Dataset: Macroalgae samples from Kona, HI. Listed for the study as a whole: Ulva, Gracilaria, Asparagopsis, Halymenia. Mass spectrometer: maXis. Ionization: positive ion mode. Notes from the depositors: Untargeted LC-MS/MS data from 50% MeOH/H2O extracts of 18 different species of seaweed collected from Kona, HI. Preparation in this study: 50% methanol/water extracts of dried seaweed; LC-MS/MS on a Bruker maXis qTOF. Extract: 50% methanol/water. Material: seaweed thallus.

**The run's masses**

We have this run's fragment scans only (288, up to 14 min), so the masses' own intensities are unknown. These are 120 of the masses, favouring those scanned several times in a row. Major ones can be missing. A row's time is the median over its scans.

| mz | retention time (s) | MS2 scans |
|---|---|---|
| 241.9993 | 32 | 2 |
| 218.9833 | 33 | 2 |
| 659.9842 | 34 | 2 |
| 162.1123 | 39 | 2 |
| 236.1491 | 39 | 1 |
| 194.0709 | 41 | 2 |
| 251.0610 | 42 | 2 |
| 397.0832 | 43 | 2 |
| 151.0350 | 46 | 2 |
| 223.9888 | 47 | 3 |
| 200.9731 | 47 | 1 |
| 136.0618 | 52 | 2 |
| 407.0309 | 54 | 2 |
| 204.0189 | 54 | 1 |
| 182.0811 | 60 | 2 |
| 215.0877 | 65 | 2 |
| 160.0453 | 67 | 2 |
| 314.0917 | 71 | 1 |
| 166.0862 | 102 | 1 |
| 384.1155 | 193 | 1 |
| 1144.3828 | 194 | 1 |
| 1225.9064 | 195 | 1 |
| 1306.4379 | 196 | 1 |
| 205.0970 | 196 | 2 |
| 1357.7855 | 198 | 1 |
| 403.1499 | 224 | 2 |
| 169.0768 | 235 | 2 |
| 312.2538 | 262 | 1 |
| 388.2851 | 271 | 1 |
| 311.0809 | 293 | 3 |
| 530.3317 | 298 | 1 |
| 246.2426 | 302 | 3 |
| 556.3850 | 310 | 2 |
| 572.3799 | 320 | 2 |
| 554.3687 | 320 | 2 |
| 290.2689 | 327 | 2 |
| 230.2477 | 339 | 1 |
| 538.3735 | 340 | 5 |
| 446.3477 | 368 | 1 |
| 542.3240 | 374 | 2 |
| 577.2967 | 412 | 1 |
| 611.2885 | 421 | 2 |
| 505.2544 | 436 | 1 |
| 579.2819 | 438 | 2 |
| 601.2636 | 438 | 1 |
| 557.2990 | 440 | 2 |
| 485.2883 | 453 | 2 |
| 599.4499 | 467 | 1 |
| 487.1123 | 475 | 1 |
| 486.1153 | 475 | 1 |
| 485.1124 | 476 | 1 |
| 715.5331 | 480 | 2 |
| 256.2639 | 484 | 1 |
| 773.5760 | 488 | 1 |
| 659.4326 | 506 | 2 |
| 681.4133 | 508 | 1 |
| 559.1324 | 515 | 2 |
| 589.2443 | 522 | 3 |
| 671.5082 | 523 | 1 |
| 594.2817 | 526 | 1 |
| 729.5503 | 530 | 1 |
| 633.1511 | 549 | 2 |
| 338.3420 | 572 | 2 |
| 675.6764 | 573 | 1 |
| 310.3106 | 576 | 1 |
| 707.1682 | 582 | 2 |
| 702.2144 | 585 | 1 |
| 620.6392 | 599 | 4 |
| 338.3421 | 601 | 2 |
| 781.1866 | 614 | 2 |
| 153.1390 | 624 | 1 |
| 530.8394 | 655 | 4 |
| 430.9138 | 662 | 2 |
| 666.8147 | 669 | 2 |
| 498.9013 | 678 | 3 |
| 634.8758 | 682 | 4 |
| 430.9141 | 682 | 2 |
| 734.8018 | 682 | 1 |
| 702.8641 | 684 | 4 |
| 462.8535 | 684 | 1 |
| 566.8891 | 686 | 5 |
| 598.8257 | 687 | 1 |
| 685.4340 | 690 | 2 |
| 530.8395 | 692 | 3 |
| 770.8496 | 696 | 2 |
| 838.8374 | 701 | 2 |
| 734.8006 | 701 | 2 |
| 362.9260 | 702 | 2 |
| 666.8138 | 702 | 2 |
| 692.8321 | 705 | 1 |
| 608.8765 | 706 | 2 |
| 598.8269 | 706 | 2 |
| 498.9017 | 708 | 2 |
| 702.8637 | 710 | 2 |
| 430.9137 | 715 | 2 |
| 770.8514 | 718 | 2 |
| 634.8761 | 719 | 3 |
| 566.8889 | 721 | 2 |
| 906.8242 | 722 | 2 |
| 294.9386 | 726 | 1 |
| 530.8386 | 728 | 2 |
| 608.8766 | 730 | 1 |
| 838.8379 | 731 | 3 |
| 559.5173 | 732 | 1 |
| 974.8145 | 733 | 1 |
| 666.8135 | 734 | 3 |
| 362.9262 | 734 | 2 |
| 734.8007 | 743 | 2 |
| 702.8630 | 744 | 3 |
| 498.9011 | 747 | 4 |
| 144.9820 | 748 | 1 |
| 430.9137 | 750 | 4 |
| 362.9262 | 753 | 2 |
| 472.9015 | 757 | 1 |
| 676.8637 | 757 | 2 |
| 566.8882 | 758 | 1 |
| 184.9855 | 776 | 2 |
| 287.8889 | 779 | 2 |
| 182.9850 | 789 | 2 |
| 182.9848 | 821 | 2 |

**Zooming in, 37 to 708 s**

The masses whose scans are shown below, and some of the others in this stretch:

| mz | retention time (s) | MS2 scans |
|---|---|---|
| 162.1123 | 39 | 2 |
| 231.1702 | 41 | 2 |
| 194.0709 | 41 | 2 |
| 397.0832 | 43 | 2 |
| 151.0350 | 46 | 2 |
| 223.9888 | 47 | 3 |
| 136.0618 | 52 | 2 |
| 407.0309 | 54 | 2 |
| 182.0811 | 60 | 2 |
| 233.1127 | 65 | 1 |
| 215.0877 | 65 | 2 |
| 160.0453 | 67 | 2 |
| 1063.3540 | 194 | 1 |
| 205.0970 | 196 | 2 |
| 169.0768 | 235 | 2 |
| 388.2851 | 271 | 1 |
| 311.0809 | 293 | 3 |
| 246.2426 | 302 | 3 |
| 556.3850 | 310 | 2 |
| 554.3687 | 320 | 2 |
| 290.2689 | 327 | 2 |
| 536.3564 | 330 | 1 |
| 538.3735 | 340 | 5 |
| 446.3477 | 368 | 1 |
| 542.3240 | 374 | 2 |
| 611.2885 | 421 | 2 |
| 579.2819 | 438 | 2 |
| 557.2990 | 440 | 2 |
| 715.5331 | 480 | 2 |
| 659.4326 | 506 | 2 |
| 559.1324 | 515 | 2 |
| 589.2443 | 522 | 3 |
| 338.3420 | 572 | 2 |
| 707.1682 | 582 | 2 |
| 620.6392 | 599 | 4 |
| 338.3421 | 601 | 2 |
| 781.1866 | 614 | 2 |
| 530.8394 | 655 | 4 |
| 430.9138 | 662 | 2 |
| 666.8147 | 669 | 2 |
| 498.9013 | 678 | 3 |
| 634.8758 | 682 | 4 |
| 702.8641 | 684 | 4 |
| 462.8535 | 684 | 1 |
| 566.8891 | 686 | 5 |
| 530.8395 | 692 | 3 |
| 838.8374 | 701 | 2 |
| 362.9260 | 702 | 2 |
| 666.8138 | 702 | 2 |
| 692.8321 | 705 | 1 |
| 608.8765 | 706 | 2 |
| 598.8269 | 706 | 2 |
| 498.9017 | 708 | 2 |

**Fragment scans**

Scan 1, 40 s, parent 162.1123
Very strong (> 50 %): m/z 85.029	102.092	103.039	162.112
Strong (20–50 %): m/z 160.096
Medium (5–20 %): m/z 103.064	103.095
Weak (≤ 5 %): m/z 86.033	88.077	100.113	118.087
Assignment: The ion is C7H16NO3+. (p = 1.00)

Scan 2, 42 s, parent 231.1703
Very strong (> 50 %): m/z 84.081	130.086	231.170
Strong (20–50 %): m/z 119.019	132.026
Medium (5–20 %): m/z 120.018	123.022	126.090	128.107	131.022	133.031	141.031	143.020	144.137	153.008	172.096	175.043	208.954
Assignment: Losses from the precursor: C3H9N to 172.096. Ion formula probably C11H23N2O3+.

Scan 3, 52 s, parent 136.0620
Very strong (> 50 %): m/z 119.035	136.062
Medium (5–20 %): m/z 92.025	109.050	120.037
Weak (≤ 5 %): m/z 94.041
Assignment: The ion is C5H6N5+. (p = 1.00)

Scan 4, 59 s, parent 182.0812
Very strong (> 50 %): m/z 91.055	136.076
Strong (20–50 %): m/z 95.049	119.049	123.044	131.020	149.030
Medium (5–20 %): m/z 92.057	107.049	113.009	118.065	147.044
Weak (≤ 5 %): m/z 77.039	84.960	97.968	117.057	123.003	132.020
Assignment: Tentative: Tyrosine (C9H11NO3, [M+H]+), NC(Cc1ccc(O)cc1)C(=O)O, or a close isomer. Belongs to Organic acids and derivatives > Carboxylic acids and derivatives.

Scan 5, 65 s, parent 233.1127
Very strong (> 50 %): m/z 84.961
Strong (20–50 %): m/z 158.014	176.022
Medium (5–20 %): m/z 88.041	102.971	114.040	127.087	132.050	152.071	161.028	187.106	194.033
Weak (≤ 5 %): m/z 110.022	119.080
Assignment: By mass alone: 127.087 C6H11N2O+.

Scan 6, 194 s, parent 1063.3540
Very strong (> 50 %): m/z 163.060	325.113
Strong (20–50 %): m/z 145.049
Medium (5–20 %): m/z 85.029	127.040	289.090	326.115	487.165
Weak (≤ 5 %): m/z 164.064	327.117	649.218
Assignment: By mass alone: 127.040 C6H7O3+, 85.029 C4H5O2+.

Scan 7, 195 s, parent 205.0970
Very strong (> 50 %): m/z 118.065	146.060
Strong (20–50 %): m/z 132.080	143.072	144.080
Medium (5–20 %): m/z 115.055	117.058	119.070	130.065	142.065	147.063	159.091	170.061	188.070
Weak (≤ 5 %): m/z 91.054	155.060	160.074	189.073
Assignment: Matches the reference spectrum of Tryptophan. Formula C11H12N2O2, ion [M+H]+, structure NC(Cc1c[nH]c2ccccc12)C(=O)O. (Indoles and derivatives)

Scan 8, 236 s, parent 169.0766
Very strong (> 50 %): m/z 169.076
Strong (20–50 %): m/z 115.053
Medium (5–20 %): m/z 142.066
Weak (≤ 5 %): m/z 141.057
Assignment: The ion is C11H9N2+. (p = 1.00).
Structure candidates for C11H8N2 [M+H]+, most likely first:
  Norharman, c1ccc2c(c1)[nH]c1cnccc12, p=11%
  something else, p=89%

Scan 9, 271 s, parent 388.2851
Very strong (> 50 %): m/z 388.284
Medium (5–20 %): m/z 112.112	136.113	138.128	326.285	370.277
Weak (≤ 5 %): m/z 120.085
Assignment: The ion is C24H38NO3+. (p = 0.98)

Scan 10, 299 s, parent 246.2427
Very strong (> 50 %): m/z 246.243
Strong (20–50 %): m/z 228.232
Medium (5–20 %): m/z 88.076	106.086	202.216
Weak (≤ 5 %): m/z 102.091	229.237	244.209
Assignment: The ion is C14H32NO2+. (p = 1.00) Class: Fatty Acyls.

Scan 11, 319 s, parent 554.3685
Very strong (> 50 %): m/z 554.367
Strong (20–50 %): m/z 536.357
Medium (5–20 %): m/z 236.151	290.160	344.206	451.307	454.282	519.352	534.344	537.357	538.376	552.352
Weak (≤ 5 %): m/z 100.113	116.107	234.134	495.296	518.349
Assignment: Losses from the precursor: H2O to 536.357, 2 H2O to 518.349, C3H9N to 495.296. Ion formula probably C30H52NO8+. (p = 0.60)

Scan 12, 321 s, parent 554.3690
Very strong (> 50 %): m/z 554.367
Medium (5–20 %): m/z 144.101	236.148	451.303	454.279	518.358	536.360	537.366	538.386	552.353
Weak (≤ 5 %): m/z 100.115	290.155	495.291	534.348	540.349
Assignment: Ion formula probably C30H52NO8+. (p = 0.60)

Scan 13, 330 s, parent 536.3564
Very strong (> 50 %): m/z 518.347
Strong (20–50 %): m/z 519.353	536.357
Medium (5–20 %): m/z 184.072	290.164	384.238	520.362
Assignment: Losses from the precursor: H2O to 518.347. Ion formula probably C30H50NO7+. (p = 0.69)

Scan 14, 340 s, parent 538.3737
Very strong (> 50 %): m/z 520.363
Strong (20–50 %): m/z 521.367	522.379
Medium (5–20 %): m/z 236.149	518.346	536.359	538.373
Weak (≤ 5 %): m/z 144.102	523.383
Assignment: Level 4: C30H51NO7 | [M+H]+.

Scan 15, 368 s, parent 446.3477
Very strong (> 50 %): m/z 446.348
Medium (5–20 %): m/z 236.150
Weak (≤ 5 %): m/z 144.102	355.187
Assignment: C24H48NO6+; most likely C24H47NO6 as [M+H]+. No structure assigned. (p = 0.72)

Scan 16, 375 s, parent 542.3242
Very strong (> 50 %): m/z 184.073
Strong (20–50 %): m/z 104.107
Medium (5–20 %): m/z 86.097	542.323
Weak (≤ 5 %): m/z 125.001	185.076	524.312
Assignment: Fragments are those of a lysophosphatidylcholine. Mass fits LPC 20:5, C28H48NO7P, as [M+H]+.

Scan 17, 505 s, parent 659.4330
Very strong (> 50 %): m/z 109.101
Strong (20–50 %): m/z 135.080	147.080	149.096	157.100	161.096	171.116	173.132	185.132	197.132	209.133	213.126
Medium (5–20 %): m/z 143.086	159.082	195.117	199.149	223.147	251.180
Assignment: Level 2: Fucoxanthin | C42H58O6 | [M+H]+ | CC(=O)OC1CC(C)(C)C(=C=CC(C)=CC=CC(C)=CC=CC=C(C)C=CC=C(C)C(=O)CC23OC2(C)CC(O)CC3(C)C)C(C)(O)C1. Class: Lipids and lipid-like molecules / Prenol lipids.

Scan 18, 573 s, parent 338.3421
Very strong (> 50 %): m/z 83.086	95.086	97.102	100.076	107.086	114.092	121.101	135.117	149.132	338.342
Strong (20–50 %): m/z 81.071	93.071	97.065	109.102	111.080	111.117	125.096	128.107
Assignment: The ion is C22H44NO+. (p = 1.00) Class: Fatty Acyls.

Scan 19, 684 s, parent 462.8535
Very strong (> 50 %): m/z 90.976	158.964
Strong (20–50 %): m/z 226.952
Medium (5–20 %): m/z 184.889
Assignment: Probably not a sample metabolite as such: salt cluster ion, C4H8O10Cl2Na6K+. (p = 0.87)

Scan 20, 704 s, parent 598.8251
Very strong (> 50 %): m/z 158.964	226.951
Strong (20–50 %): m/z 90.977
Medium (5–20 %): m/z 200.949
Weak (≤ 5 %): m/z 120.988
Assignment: Likely inorganic or metal-containing ion. A better scan would help confirm this. (p = 0.78)

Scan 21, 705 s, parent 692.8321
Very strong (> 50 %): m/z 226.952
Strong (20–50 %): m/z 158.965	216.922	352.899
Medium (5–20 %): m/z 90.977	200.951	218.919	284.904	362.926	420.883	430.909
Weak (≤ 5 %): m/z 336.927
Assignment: Likely inorganic or metal-containing ion. (p = 0.80)

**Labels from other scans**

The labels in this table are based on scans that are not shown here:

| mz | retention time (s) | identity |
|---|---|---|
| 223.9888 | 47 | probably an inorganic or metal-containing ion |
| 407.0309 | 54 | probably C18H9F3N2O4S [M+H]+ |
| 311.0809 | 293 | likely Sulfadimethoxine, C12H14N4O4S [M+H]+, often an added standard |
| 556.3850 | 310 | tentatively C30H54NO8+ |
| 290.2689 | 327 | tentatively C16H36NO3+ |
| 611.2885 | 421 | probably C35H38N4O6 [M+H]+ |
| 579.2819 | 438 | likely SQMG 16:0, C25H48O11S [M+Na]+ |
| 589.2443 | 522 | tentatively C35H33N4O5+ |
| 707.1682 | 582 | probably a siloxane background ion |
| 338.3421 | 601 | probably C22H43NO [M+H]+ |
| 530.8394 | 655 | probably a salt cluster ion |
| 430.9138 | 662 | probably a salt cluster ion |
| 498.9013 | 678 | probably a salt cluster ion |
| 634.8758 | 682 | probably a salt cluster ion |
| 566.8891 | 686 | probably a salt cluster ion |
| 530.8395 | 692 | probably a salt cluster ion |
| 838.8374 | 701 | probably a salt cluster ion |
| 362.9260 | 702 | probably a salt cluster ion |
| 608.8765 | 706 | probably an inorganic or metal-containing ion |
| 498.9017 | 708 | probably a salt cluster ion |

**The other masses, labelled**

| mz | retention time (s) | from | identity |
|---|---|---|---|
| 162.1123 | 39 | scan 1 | C7H16NO3+ |
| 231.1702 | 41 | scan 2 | tentatively C11H23N2O3+ |
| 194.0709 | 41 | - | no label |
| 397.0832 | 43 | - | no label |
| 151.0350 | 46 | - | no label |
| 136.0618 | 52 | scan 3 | C5H6N5+ |
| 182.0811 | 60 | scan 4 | tentatively Tyrosine or an isomer, C9H11NO3 [M+H]+ |
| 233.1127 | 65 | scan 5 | no label |
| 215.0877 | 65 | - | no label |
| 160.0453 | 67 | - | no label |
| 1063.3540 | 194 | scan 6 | no label |
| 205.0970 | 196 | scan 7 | putatively Tryptophan, C11H12N2O2 [M+H]+ |
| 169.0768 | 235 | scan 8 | C11H9N2+ |
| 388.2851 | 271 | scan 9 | C24H38NO3+ |
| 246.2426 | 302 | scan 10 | C14H32NO2+ |
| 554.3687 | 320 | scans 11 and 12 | tentatively C30H52NO8+ |
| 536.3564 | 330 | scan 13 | tentatively C30H50NO7+ |
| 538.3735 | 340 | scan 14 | probably C30H51NO7 [M+H]+ |
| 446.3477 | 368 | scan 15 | probably C24H47NO6 [M+H]+ |
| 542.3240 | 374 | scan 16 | LPC 20:5, C28H48NO7P [M+H]+ |
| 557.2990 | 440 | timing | probably [M+H]+ of the molecule that gives 579.2819 (likely SQMG 16:0) |
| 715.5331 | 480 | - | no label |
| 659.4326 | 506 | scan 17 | putatively Fucoxanthin, C42H58O6 [M+H]+ |
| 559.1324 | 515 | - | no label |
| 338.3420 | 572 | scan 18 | C22H44NO+ |
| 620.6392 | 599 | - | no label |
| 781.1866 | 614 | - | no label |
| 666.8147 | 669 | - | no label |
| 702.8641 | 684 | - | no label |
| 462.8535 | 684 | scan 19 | probably a salt cluster ion |
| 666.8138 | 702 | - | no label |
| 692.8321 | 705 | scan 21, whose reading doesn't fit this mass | no label |
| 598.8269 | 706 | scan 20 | probably an inorganic or metal-containing ion |

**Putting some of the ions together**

- At 438 s, 2 masses probably come from one molecule, likely SQMG 16:0 (C25H48O11S): 579.2819 [M+Na]+ and 557.2990 [M+H]+.